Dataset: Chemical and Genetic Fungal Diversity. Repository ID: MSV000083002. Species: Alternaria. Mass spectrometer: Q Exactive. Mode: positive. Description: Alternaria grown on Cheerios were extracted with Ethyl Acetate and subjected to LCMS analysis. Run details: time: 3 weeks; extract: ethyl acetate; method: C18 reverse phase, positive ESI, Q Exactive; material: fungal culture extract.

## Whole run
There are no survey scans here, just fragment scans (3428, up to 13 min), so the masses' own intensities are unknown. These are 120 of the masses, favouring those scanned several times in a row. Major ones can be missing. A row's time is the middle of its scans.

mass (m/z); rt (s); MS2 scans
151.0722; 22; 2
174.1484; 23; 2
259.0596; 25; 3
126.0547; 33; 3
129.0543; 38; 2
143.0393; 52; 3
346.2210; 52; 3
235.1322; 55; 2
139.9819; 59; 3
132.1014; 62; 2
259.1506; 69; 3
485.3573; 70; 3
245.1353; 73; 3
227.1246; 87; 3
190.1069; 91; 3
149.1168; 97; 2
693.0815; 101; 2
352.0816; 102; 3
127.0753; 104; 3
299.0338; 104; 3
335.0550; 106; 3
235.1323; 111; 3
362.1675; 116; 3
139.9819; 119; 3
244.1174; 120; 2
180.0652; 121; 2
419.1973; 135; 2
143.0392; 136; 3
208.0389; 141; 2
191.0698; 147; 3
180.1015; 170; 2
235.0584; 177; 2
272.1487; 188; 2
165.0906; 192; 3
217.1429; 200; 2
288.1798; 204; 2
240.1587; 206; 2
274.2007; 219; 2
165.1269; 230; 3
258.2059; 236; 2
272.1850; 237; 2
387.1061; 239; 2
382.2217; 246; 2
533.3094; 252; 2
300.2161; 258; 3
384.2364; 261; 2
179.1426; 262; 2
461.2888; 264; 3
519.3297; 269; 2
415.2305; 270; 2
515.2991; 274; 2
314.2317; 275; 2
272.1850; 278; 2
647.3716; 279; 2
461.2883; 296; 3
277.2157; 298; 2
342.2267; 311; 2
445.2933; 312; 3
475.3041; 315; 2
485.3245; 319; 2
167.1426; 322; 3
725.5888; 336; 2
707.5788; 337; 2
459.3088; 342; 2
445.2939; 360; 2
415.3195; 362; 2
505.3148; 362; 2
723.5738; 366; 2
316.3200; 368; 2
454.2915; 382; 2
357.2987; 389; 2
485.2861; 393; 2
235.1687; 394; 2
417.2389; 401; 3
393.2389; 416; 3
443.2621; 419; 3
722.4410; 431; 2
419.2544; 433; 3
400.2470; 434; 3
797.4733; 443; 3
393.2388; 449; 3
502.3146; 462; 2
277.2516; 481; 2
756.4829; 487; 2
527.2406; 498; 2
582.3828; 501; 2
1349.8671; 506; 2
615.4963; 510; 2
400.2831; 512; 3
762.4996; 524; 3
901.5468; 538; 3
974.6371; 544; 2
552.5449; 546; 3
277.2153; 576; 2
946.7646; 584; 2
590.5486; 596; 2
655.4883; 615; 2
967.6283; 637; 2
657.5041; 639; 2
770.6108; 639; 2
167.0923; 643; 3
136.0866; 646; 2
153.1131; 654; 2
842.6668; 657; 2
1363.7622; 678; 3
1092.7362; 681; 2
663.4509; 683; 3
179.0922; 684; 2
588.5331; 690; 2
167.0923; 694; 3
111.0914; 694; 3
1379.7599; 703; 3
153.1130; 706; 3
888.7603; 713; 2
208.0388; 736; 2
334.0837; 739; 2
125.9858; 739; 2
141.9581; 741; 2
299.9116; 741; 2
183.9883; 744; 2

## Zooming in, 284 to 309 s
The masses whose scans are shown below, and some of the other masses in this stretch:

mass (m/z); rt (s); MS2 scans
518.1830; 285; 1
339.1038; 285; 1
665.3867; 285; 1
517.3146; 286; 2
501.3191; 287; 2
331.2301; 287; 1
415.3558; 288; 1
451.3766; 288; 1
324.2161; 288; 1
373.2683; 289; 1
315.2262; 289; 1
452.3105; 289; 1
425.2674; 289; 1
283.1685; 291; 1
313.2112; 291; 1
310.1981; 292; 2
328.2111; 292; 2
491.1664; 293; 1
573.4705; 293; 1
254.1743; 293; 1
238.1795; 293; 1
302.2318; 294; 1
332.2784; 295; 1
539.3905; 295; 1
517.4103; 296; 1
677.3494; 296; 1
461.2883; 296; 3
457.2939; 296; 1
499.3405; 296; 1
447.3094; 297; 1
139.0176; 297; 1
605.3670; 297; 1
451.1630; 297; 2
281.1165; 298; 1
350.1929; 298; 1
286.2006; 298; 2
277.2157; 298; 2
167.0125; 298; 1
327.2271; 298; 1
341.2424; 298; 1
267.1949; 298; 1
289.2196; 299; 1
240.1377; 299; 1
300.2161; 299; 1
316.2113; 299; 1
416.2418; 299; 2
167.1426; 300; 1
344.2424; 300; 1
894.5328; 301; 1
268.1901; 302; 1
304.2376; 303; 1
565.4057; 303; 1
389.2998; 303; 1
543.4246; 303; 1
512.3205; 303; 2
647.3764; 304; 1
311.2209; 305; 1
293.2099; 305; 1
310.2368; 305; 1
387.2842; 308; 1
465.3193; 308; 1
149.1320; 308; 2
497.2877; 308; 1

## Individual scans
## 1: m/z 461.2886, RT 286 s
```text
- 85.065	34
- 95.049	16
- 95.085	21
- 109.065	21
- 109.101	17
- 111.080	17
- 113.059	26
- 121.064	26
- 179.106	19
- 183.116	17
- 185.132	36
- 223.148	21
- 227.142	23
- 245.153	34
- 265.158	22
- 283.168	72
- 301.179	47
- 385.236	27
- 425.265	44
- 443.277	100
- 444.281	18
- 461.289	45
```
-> Ion formula C27H41O6+; adduct and structure open.
Annotated peaks:
461.289 C27H41O6+ precursor
443.277 C27H39O5+ (H2O lost)
385.236 C24H33O4+ (C3H8O2 lost)
301.179 C19H25O3+
283.168 C19H23O2+
245.153 C16H21O2+
227.142 C16H19O+
223.148 C17H19+
185.132 C14H17+
183.116 C14H15+
179.106 C11H15O2+
121.064 C8H9O+
113.059 C6H9O2+
111.080 C7H11O+
109.101 C8H13+
109.065 C7H9O+
95.085 C7H11+
95.049 C6H7O+
85.065 C5H9O+

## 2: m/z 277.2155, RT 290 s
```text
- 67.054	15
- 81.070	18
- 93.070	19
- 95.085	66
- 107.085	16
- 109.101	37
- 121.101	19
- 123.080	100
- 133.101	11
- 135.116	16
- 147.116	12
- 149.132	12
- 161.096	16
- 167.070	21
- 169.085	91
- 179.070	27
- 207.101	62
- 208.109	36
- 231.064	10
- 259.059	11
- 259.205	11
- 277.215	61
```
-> Ion formula C18H29O2+; adduct and structure open.
Annotated peaks:
277.215 C18H29O2+ precursor
259.205 C18H27O+ (H2O lost)
161.096 C11H13O+
149.132 C11H17+
147.116 C11H15+
135.116 C10H15+
133.101 C10H13+
123.080 C8H11O+
109.101 C8H13+
107.085 C8H11+
95.085 C7H11+
93.070 C7H9+
81.070 C6H9+
67.054 C5H7+

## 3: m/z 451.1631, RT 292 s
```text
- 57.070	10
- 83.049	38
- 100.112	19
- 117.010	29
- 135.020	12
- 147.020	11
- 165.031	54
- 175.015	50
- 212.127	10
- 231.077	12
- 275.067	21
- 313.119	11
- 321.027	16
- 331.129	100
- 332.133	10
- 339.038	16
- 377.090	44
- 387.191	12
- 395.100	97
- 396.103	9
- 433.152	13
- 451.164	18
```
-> Tentative composition C19H33O8P2+.
Annotated peaks:
451.164 C19H33O8P2+ precursor
433.152 C19H31O7P2+ (H2O lost)
395.100 C15H25O8P2+ (C4H8 lost)
377.090 C15H23O7P2+ (C4H10O lost)
339.038 C11H17O8P2+
321.027 C11H15O7P2+
313.119 C15H22O5P+
231.077 C10H16O4P+
175.015 C6H8O4P+
165.031 C5H10O4P+
147.020 C5H8O3P+
135.020 C4H8O3P+
83.049 C5H7O+
57.070 C4H9+

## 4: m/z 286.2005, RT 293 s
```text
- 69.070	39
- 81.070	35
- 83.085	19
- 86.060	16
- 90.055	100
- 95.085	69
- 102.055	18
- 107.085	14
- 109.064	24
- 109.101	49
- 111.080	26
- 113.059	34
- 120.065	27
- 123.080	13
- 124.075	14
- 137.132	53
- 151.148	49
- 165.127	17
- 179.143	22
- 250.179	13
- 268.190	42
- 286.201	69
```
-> Ion formula C15H28NO4+; adduct and structure open.
Annotated peaks:
286.201 C15H28NO4+ precursor
268.190 C15H26NO3+ (H2O lost)
250.179 C15H24NO2+ (2 H2O lost)
179.143 C12H19O+
165.127 C11H17O+
151.148 C11H19+
137.132 C10H17+
124.075 C7H10NO+
123.080 C8H11O+
120.065 C4H10NO3+
113.059 C6H9O2+
111.080 C7H11O+
109.101 C8H13+
109.064 C7H9O+
107.085 C8H11+
102.055 C4H8NO2+
95.085 C7H11+
90.055 C3H8NO2+
86.060 C4H8NO+
83.085 C6H11+
81.070 C6H9+
69.070 C5H9+

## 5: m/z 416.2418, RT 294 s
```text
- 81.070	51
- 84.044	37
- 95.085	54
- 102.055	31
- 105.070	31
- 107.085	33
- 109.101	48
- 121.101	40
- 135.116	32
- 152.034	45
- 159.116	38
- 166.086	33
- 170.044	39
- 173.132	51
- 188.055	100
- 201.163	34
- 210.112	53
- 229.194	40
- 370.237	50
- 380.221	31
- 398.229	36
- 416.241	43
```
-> Likely formula C24H33NO5 ([M+H]+, ion C24H34NO5+).
Annotated peaks:
416.241 C24H34NO5+ precursor
380.221 C24H30NO3+ (2 H2O lost)
370.237 C23H32NO3+ (CH2O2 lost)
229.194 C17H25+
210.112 C11H16NO3+
201.163 C15H21+
188.055 C7H10NO5+
173.132 C13H17+
170.044 C7H8NO4+
166.086 C9H12NO2+
159.116 C12H15+
152.034 C7H6NO3+
135.116 C10H15+
109.101 C8H13+
107.085 C8H11+
105.070 C8H9+
102.055 C4H8NO2+
95.085 C7H11+
84.044 C4H6NO+
81.070 C6H9+

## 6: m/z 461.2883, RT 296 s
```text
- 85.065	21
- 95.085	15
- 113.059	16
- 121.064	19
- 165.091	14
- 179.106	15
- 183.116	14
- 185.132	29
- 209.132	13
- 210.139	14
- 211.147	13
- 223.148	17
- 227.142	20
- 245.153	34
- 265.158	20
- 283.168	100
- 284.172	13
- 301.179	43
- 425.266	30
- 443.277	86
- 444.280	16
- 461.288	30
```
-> Ion formula C27H41O6+; adduct and structure open.
Annotated peaks:
461.288 C27H41O6+ precursor
443.277 C27H39O5+ (H2O lost)
301.179 C19H25O3+
283.168 C19H23O2+
245.153 C16H21O2+
227.142 C16H19O+
223.148 C17H19+
211.147 C16H19+
210.139 C16H18+•
209.132 C16H17+
185.132 C14H17+
183.116 C14H15+
179.106 C11H15O2+
165.091 C10H13O2+
121.064 C8H9O+
113.059 C6H9O2+
95.085 C7H11+
85.065 C5H9O+

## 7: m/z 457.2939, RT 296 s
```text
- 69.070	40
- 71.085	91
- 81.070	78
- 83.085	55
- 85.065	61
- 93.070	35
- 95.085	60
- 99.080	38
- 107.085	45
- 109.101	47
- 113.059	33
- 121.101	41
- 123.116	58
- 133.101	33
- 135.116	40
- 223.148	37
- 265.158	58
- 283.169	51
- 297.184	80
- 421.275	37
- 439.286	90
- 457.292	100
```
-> Ion formula C28H41O5+; adduct and structure open.
Annotated peaks:
457.292 C28H41O5+ precursor
297.184 C20H25O2+
283.169 C19H23O2+
265.158 C19H21O+
223.148 C17H19+
135.116 C10H15+
133.101 C10H13+
113.059 C6H9O2+
109.101 C8H13+
107.085 C8H11+
99.080 C6H11O+
95.085 C7H11+
93.070 C7H9+
85.065 C5H9O+
83.085 C6H11+
81.070 C6H9+
71.085 C5H11+
69.070 C5H9+

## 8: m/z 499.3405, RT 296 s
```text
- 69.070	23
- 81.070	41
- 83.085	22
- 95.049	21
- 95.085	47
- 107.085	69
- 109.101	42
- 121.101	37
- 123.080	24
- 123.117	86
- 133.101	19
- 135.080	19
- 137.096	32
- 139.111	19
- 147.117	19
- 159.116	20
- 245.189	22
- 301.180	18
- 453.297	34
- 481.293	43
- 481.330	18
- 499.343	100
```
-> Ion formula C31H47O5+; adduct and structure open.
Annotated peaks:
499.343 C31H47O5+ precursor
481.330 C31H45O4+ (H2O lost)
301.180 C19H25O3+
245.189 C17H25O+
159.116 C12H15+
147.117 C11H15+
139.111 C9H15O+
137.096 C9H13O+
135.080 C9H11O+
133.101 C10H13+
123.080 C8H11O+
109.101 C8H13+
107.085 C8H11+
95.085 C7H11+
95.049 C6H7O+
83.085 C6H11+
81.070 C6H9+
69.070 C5H9+

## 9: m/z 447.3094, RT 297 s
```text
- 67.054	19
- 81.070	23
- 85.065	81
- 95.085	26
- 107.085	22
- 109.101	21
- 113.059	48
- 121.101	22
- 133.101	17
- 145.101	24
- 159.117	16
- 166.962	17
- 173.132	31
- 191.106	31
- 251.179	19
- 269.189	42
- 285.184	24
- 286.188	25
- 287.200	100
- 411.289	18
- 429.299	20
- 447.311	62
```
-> Likely formula C27H42O5 ([M+H]+, ion C27H43O5+).
Annotated peaks:
447.311 C27H43O5+ precursor
429.299 C27H41O4+ (H2O lost)
411.289 C27H39O3+ (2 H2O lost)
287.200 C19H27O2+
285.184 C19H25O2+
269.189 C19H25O+
191.106 C12H15O2+
173.132 C13H17+
159.117 C12H15+
145.101 C11H13+
133.101 C10H13+
113.059 C6H9O2+
109.101 C8H13+
107.085 C8H11+
95.085 C7H11+
85.065 C5H9O+
81.070 C6H9+
67.054 C5H7+

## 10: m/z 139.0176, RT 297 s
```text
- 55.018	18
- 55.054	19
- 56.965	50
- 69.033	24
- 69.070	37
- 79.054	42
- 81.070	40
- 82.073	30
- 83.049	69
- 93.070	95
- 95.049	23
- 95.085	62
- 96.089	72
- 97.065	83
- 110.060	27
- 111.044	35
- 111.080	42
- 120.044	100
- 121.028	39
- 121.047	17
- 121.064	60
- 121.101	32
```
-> Probably not a sample metabolite as such: calcium adduct ion, CaC4H7N2O+. A better scan would help confirm this.

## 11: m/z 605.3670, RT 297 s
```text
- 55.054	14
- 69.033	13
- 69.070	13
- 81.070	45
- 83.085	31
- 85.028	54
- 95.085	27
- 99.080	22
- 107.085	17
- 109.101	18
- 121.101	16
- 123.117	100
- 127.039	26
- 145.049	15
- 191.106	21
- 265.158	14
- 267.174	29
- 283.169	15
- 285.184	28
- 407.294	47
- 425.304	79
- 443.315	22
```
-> Ion formula C34H53O9+; adduct and structure open.
Annotated peaks:
443.315 C28H43O4+
425.304 C28H41O3+
407.294 C28H39O2+
285.184 C19H25O2+
283.169 C19H23O2+
267.174 C19H23O+
265.158 C19H21O+
191.106 C12H15O2+
145.049 C6H9O4+
127.039 C6H7O3+
109.101 C8H13+
107.085 C8H11+
99.080 C6H11O+
95.085 C7H11+
85.028 C4H5O2+
83.085 C6H11+
81.070 C6H9+
69.070 C5H9+
69.033 C4H5O+
55.054 C4H7+

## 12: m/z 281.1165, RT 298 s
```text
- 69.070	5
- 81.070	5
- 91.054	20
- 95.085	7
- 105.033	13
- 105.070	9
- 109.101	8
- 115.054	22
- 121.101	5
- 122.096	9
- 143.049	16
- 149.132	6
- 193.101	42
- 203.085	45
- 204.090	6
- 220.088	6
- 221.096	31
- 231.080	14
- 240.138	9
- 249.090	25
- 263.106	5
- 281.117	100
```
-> Ion formula C18H17O3+; adduct and structure open.
Annotated peaks:
281.117 C18H17O3+ precursor
263.106 C18H15O2+ (H2O lost)
249.090 C17H13O2+ (CH4O lost)
231.080 C17H11O+
221.096 C16H13O+ (C2H4O2 lost)
220.088 C16H12O+•
203.085 C16H11+ (C2H6O3 lost)
193.101 C15H13+ (C3H4O3 lost)
143.049 C10H7O+
115.054 C9H7+
105.070 C8H9+
105.033 C7H5O+
95.085 C7H11+
91.054 C7H7+
81.070 C6H9+
69.070 C5H9+

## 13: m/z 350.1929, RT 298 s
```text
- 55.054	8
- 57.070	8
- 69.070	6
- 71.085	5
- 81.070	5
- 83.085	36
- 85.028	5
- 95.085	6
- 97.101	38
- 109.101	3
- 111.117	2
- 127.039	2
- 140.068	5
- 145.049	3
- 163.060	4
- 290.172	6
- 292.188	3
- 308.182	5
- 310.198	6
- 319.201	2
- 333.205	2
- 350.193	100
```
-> Tentative composition C17H29NNaO5+.
Annotated peaks:
350.193 C17H29NNaO5+ precursor
308.182 C15H27NNaO4+ (C2H2O lost)
292.188 C15H27NNaO3+ (C2H2O2 lost)
290.172 C15H25NNaO3+ (C2H4O2 lost)
163.060 C6H11O5+
145.049 C6H9O4+
140.068 C5H11NNaO2+
127.039 C6H7O3+
111.117 C8H15+
109.101 C8H13+
97.101 C7H13+
95.085 C7H11+
85.028 C4H5O2+
83.085 C6H11+
81.070 C6H9+
71.085 C5H11+
69.070 C5H9+
57.070 C4H9+
55.054 C4H7+

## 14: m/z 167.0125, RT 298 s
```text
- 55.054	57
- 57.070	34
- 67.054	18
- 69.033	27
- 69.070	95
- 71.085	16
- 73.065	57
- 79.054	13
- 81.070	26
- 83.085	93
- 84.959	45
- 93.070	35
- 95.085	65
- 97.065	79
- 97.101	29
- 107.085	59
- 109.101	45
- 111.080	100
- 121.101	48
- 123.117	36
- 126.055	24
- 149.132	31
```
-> Likely inorganic or metal-containing ion. A better scan would help confirm this.

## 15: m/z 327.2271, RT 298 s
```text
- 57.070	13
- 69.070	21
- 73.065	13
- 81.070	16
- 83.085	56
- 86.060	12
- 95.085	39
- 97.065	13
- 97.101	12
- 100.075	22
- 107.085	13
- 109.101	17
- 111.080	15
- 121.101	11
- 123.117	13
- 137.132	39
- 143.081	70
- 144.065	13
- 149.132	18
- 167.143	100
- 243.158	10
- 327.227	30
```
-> Tentative composition C17H31N2O4+.
Annotated peaks:
327.227 C17H31N2O4+ precursor
243.158 C13H23O4+ (C4H8N2 lost)
167.143 C11H19O+
149.132 C11H17+
144.065 C6H10NO3+
143.081 C6H11N2O2+
137.132 C10H17+
111.080 C7H11O+
109.101 C8H13+
107.085 C8H11+
100.075 C5H10NO+
97.101 C7H13+
97.065 C6H9O+
95.085 C7H11+
86.060 C4H8NO+
83.085 C6H11+
81.070 C6H9+
73.065 C4H9O+
69.070 C5H9+
57.070 C4H9+

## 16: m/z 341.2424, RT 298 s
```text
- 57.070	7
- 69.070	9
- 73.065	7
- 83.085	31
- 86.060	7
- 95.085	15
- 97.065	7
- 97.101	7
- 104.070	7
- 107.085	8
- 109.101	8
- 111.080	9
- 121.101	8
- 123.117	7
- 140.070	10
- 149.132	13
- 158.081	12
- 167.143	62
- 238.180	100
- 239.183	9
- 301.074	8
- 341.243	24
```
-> Ion formula C18H33N2O4+; adduct and structure open.
Annotated peaks:
341.243 C18H33N2O4+ precursor
238.180 C14H24NO2+
167.143 C11H19O+
158.081 C7H12NO3+
149.132 C11H17+
140.070 C7H10NO2+
111.080 C7H11O+
109.101 C8H13+
107.085 C8H11+
104.070 C4H10NO2+
97.101 C7H13+
97.065 C6H9O+
95.085 C7H11+
86.060 C4H8NO+
83.085 C6H11+
73.065 C4H9O+
69.070 C5H9+
57.070 C4H9+

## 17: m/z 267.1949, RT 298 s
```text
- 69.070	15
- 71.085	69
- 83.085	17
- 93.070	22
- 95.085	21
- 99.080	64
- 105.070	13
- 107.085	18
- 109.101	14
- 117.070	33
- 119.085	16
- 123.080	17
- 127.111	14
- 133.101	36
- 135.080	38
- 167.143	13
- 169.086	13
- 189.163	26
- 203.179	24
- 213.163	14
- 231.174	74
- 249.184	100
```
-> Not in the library, but it fragments like FA 18:2;O offset by -30.0470 = -C2H6. 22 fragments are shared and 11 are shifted. Likely C16H26O3, observed as [M+H]+. The link is tentative.
Annotated peaks:
249.184 C16H25O2+ (H2O lost)
231.174 C16H23O+ (2 H2O lost)
213.163 C16H21+ (3 H2O lost)
203.179 C15H23+ (CH2O2 + H2O lost)
167.143 C11H19O+
135.080 C9H11O+
133.101 C10H13+
127.111 C8H15O+
123.080 C8H11O+
119.085 C9H11+
117.070 C9H9+
109.101 C8H13+
107.085 C8H11+
105.070 C8H9+
99.080 C6H11O+
95.085 C7H11+
93.070 C7H9+
83.085 C6H11+
71.085 C5H11+
69.070 C5H9+

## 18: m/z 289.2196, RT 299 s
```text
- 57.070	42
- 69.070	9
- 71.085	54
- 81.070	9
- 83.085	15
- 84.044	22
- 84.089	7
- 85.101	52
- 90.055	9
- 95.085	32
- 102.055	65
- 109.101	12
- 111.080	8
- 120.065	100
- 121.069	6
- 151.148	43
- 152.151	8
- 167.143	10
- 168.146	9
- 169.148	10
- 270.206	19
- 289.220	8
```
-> By mass alone: 85.101 C6H13+, 84.044 C4H6NO+, 83.085 C6H11+, 81.070 C6H9+, 71.085 C5H11+, 69.070 C5H9+, 57.070 C4H9+. Often a marker: 84.044 (glutamate or glutamine fragment); isomers are possible.

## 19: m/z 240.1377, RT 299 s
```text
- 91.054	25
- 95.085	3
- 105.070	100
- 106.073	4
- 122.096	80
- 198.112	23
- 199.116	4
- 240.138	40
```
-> Likely 2-phenyl-N-(2-phenylethyl)acetamide, O=C(Cc1ccccc1)NCCc1ccccc1 (C16H17NO, [M+H]+). Likely class: Benzene and substituted derivatives.
Annotated peaks:
240.138 C16H18NO+ precursor
122.096 C8H12N+ (piece *NCCc1ccccc1)
105.070 C8H9+ (piece *CCc1ccccc1)
91.054 C7H7+ benzyl/tropylium
Ranked candidates for C16H17NO [M+H]+:
2-phenyl-N-(2-phenylethyl)acetamide, O=C(Cc1ccccc1)NCCc1ccccc1, p=71%
none of these, p=29%

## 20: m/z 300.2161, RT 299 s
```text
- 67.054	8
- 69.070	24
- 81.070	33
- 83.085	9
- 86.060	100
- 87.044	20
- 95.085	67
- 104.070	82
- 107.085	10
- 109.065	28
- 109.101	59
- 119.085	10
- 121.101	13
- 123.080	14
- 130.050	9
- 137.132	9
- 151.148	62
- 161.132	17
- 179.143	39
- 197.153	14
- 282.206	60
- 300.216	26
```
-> Ion formula C16H30NO4+; adduct and structure open.
Annotated peaks:
300.216 C16H30NO4+ precursor
282.206 C16H28NO3+ (H2O lost)
197.153 C12H21O2+
179.143 C12H19O+
161.132 C12H17+
151.148 C11H19+
137.132 C10H17+
130.050 C5H8NO3+
123.080 C8H11O+
119.085 C9H11+
109.101 C8H13+
109.065 C7H9O+
107.085 C8H11+
104.070 C4H10NO2+
95.085 C7H11+
87.044 C4H7O2+
86.060 C4H8NO+
83.085 C6H11+
81.070 C6H9+
69.070 C5H9+
67.054 C5H7+

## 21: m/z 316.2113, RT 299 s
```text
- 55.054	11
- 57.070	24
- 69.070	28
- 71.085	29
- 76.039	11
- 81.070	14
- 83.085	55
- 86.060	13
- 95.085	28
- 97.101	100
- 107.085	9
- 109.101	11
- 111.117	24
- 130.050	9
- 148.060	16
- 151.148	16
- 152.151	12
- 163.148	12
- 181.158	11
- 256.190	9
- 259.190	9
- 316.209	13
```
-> Likely formula C16H29NO5 ([M+H]+, ion C16H30NO5+).
Annotated peaks:
316.209 C16H30NO5+ precursor
259.190 C14H27O4+ (C2H3NO lost)
256.190 C14H26NO3+ (C2H4O2 lost)
181.158 C12H21O+
163.148 C12H19+
151.148 C11H19+
148.060 C5H10NO4+
130.050 C5H8NO3+
111.117 C8H15+
109.101 C8H13+
107.085 C8H11+
97.101 C7H13+
95.085 C7H11+
86.060 C4H8NO+
83.085 C6H11+
81.070 C6H9+
76.039 C2H6NO2+
71.085 C5H11+
69.070 C5H9+
57.070 C4H9+
55.054 C4H7+

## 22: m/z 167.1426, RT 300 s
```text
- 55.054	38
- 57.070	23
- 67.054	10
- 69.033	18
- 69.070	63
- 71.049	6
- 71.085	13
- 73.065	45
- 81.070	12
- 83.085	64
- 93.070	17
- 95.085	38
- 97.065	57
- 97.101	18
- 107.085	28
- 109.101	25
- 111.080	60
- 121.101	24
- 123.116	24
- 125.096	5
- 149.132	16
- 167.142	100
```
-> Ion formula C11H19O+; adduct and structure open.
Annotated peaks:
167.142 C11H19O+ precursor
149.132 C11H17+ (H2O lost)
125.096 C8H13O+ (C3H6 lost)
111.080 C7H11O+ (C4H8 lost)
109.101 C8H13+ (C3H6O lost)
107.085 C8H11+ (C3H8O lost)
97.101 C7H13+ (C4H6O lost)
97.065 C6H9O+ (C5H10 lost)
95.085 C7H11+ (C4H8O lost)
93.070 C7H9+ (C4H10O lost)
83.085 C6H11+ (C5H8O lost)
81.070 C6H9+ (C5H10O lost)
73.065 C4H9O+ (C7H10 lost)
71.085 C5H11+ (C6H8O lost)
71.049 C4H7O+ (C7H12 lost)
69.070 C5H9+ (C6H10O lost)
69.033 C4H5O+ (C7H14 lost)
67.054 C5H7+
57.070 C4H9+
55.054 C4H7+

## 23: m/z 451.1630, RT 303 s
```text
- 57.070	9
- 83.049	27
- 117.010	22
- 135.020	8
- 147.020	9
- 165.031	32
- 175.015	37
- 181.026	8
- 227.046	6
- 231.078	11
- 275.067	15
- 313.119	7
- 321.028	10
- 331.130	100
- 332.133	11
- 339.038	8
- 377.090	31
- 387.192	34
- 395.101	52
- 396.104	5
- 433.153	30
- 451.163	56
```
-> Tentative composition C19H33O8P2+.
Annotated peaks:
451.163 C19H33O8P2+ precursor
433.153 C19H31O7P2+ (H2O lost)
395.101 C15H25O8P2+ (C4H8 lost)
377.090 C15H23O7P2+ (C4H10O lost)
339.038 C11H17O8P2+
321.028 C11H15O7P2+
313.119 C15H22O5P+
231.078 C10H16O4P+
227.046 C10H12O4P+
181.026 C5H10O5P+
175.015 C6H8O4P+
165.031 C5H10O4P+
147.020 C5H8O3P+
135.020 C4H8O3P+
83.049 C5H7O+
57.070 C4H9+

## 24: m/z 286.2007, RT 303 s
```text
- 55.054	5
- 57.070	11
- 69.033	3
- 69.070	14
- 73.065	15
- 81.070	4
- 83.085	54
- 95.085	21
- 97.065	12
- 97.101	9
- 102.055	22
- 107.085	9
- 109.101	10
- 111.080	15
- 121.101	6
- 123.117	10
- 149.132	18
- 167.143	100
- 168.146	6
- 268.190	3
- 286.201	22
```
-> Ion formula C15H28NO4+; adduct and structure open.
Annotated peaks:
286.201 C15H28NO4+ precursor
167.143 C11H19O+
149.132 C11H17+
111.080 C7H11O+
109.101 C8H13+
107.085 C8H11+
102.055 C4H8NO2+
97.101 C7H13+
97.065 C6H9O+
95.085 C7H11+
83.085 C6H11+
81.070 C6H9+
73.065 C4H9O+
69.070 C5H9+
57.070 C4H9+
55.054 C4H7+

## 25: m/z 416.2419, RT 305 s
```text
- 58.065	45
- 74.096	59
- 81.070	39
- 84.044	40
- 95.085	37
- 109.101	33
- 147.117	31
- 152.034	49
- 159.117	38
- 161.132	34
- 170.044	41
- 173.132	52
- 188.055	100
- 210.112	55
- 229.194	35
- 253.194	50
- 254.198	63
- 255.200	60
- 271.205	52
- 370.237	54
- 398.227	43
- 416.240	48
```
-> Likely formula C24H33NO5 ([M+H]+, ion C24H34NO5+).
Annotated peaks:
416.240 C24H34NO5+ precursor
370.237 C23H32NO3+ (CH2O2 lost)
271.205 C19H27O+
253.194 C19H25+
229.194 C17H25+
210.112 C11H16NO3+
188.055 C7H10NO5+
173.132 C13H17+
170.044 C7H8NO4+
161.132 C12H17+
159.117 C12H15+
152.034 C7H6NO3+
147.117 C11H15+
109.101 C8H13+
95.085 C7H11+
84.044 C4H6NO+
81.070 C6H9+
74.096 C4H12N+
58.065 C3H8N+

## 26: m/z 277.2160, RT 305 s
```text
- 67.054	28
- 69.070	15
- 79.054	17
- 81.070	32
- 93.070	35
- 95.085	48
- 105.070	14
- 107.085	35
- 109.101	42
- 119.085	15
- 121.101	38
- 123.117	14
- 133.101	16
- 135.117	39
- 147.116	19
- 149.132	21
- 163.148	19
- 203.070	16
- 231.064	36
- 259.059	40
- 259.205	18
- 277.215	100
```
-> Ion formula C18H29O2+; adduct and structure open. Likely class: Fatty Acyls.
Annotated peaks:
277.215 C18H29O2+ precursor
259.205 C18H27O+ (H2O lost)
163.148 C12H19+
149.132 C11H17+
147.116 C11H15+
135.117 C10H15+
133.101 C10H13+
119.085 C9H11+
109.101 C8H13+
107.085 C8H11+
105.070 C8H9+
95.085 C7H11+
93.070 C7H9+
81.070 C6H9+
79.054 C6H7+
69.070 C5H9+
67.054 C5H7+

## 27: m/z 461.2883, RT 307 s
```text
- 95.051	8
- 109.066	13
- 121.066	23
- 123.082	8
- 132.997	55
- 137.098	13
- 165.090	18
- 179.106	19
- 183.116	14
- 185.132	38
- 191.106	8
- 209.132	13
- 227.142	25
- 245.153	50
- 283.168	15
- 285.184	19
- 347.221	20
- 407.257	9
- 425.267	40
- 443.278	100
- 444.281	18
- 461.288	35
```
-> Ion formula C27H41O6+; adduct and structure open. Likely class: Steroids and steroid derivatives.
Annotated peaks:
461.288 C27H41O6+ precursor
443.278 C27H39O5+ (H2O lost)
425.267 C27H37O4+ (2 H2O lost)
407.257 C27H35O3+ (3 H2O lost)
347.221 C21H31O4+
285.184 C19H25O2+
283.168 C19H23O2+
245.153 C16H21O2+
227.142 C16H19O+
209.132 C16H17+
191.106 C12H15O2+
185.132 C14H17+
183.116 C14H15+
179.106 C11H15O2+
165.090 C10H13O2+

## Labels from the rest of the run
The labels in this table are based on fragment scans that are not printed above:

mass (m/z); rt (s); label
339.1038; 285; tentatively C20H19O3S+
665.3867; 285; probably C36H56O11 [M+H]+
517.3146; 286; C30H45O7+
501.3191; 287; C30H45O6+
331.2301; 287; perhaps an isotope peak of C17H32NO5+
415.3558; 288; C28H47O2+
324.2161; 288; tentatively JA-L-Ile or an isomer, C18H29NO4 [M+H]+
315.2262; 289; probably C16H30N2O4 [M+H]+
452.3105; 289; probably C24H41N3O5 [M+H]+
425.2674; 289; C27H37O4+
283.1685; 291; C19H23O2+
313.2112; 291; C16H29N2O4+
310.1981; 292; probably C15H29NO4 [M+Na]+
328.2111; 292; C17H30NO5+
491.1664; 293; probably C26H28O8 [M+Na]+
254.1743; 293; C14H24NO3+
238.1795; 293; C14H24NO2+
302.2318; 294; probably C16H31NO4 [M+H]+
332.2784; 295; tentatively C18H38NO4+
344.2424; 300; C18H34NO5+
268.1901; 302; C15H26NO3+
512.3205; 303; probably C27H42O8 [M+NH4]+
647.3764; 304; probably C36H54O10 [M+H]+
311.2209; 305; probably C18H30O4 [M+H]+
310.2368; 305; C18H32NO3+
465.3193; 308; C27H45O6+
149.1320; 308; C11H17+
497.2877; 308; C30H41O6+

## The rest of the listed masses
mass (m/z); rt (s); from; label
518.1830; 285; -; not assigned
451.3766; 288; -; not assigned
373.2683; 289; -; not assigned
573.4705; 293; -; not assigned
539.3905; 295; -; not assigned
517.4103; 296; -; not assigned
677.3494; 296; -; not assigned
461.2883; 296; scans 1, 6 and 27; C27H41O6+
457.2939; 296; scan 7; C28H41O5+
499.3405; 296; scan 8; C31H47O5+
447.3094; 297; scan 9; probably C27H42O5 [M+H]+
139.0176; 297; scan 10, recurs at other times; probably a calcium adduct ion (perhaps background, or a peak's tail)
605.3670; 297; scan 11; C34H53O9+
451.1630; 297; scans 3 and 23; tentatively C19H33O8P2+
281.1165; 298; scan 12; C18H17O3+
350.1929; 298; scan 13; tentatively C17H29NNaO5+
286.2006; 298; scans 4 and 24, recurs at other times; C15H28NO4+ (perhaps background, or a peak's tail)
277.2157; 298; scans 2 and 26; C18H29O2+
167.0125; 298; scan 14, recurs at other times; probably an inorganic or metal-containing ion (perhaps background, or a peak's tail)
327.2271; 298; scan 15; tentatively C17H31N2O4+
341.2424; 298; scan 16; C18H33N2O4+
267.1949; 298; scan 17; probably C16H26O3 [M+H]+
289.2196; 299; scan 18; not assigned
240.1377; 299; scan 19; likely 2-phenyl-N-(2-phenylethyl)acetamide, C16H17NO [M+H]+
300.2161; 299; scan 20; C16H30NO4+
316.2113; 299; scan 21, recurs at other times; probably C16H29NO5 [M+H]+ (perhaps background, or a peak's tail)
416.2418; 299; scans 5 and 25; probably C24H33NO5 [M+H]+
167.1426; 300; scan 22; C11H19O+
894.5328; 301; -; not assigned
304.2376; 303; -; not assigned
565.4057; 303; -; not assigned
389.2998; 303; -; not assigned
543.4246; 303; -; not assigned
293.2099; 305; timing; probably [M+H-H2O]+ of the molecule that gives 311.2209 (C18H30O4)
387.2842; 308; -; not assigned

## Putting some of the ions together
- At 305 s, 2 masses probably come from one molecule, C18H30O4: 311.2209 [M+H]+ and 293.2099 [M+H-H2O]+.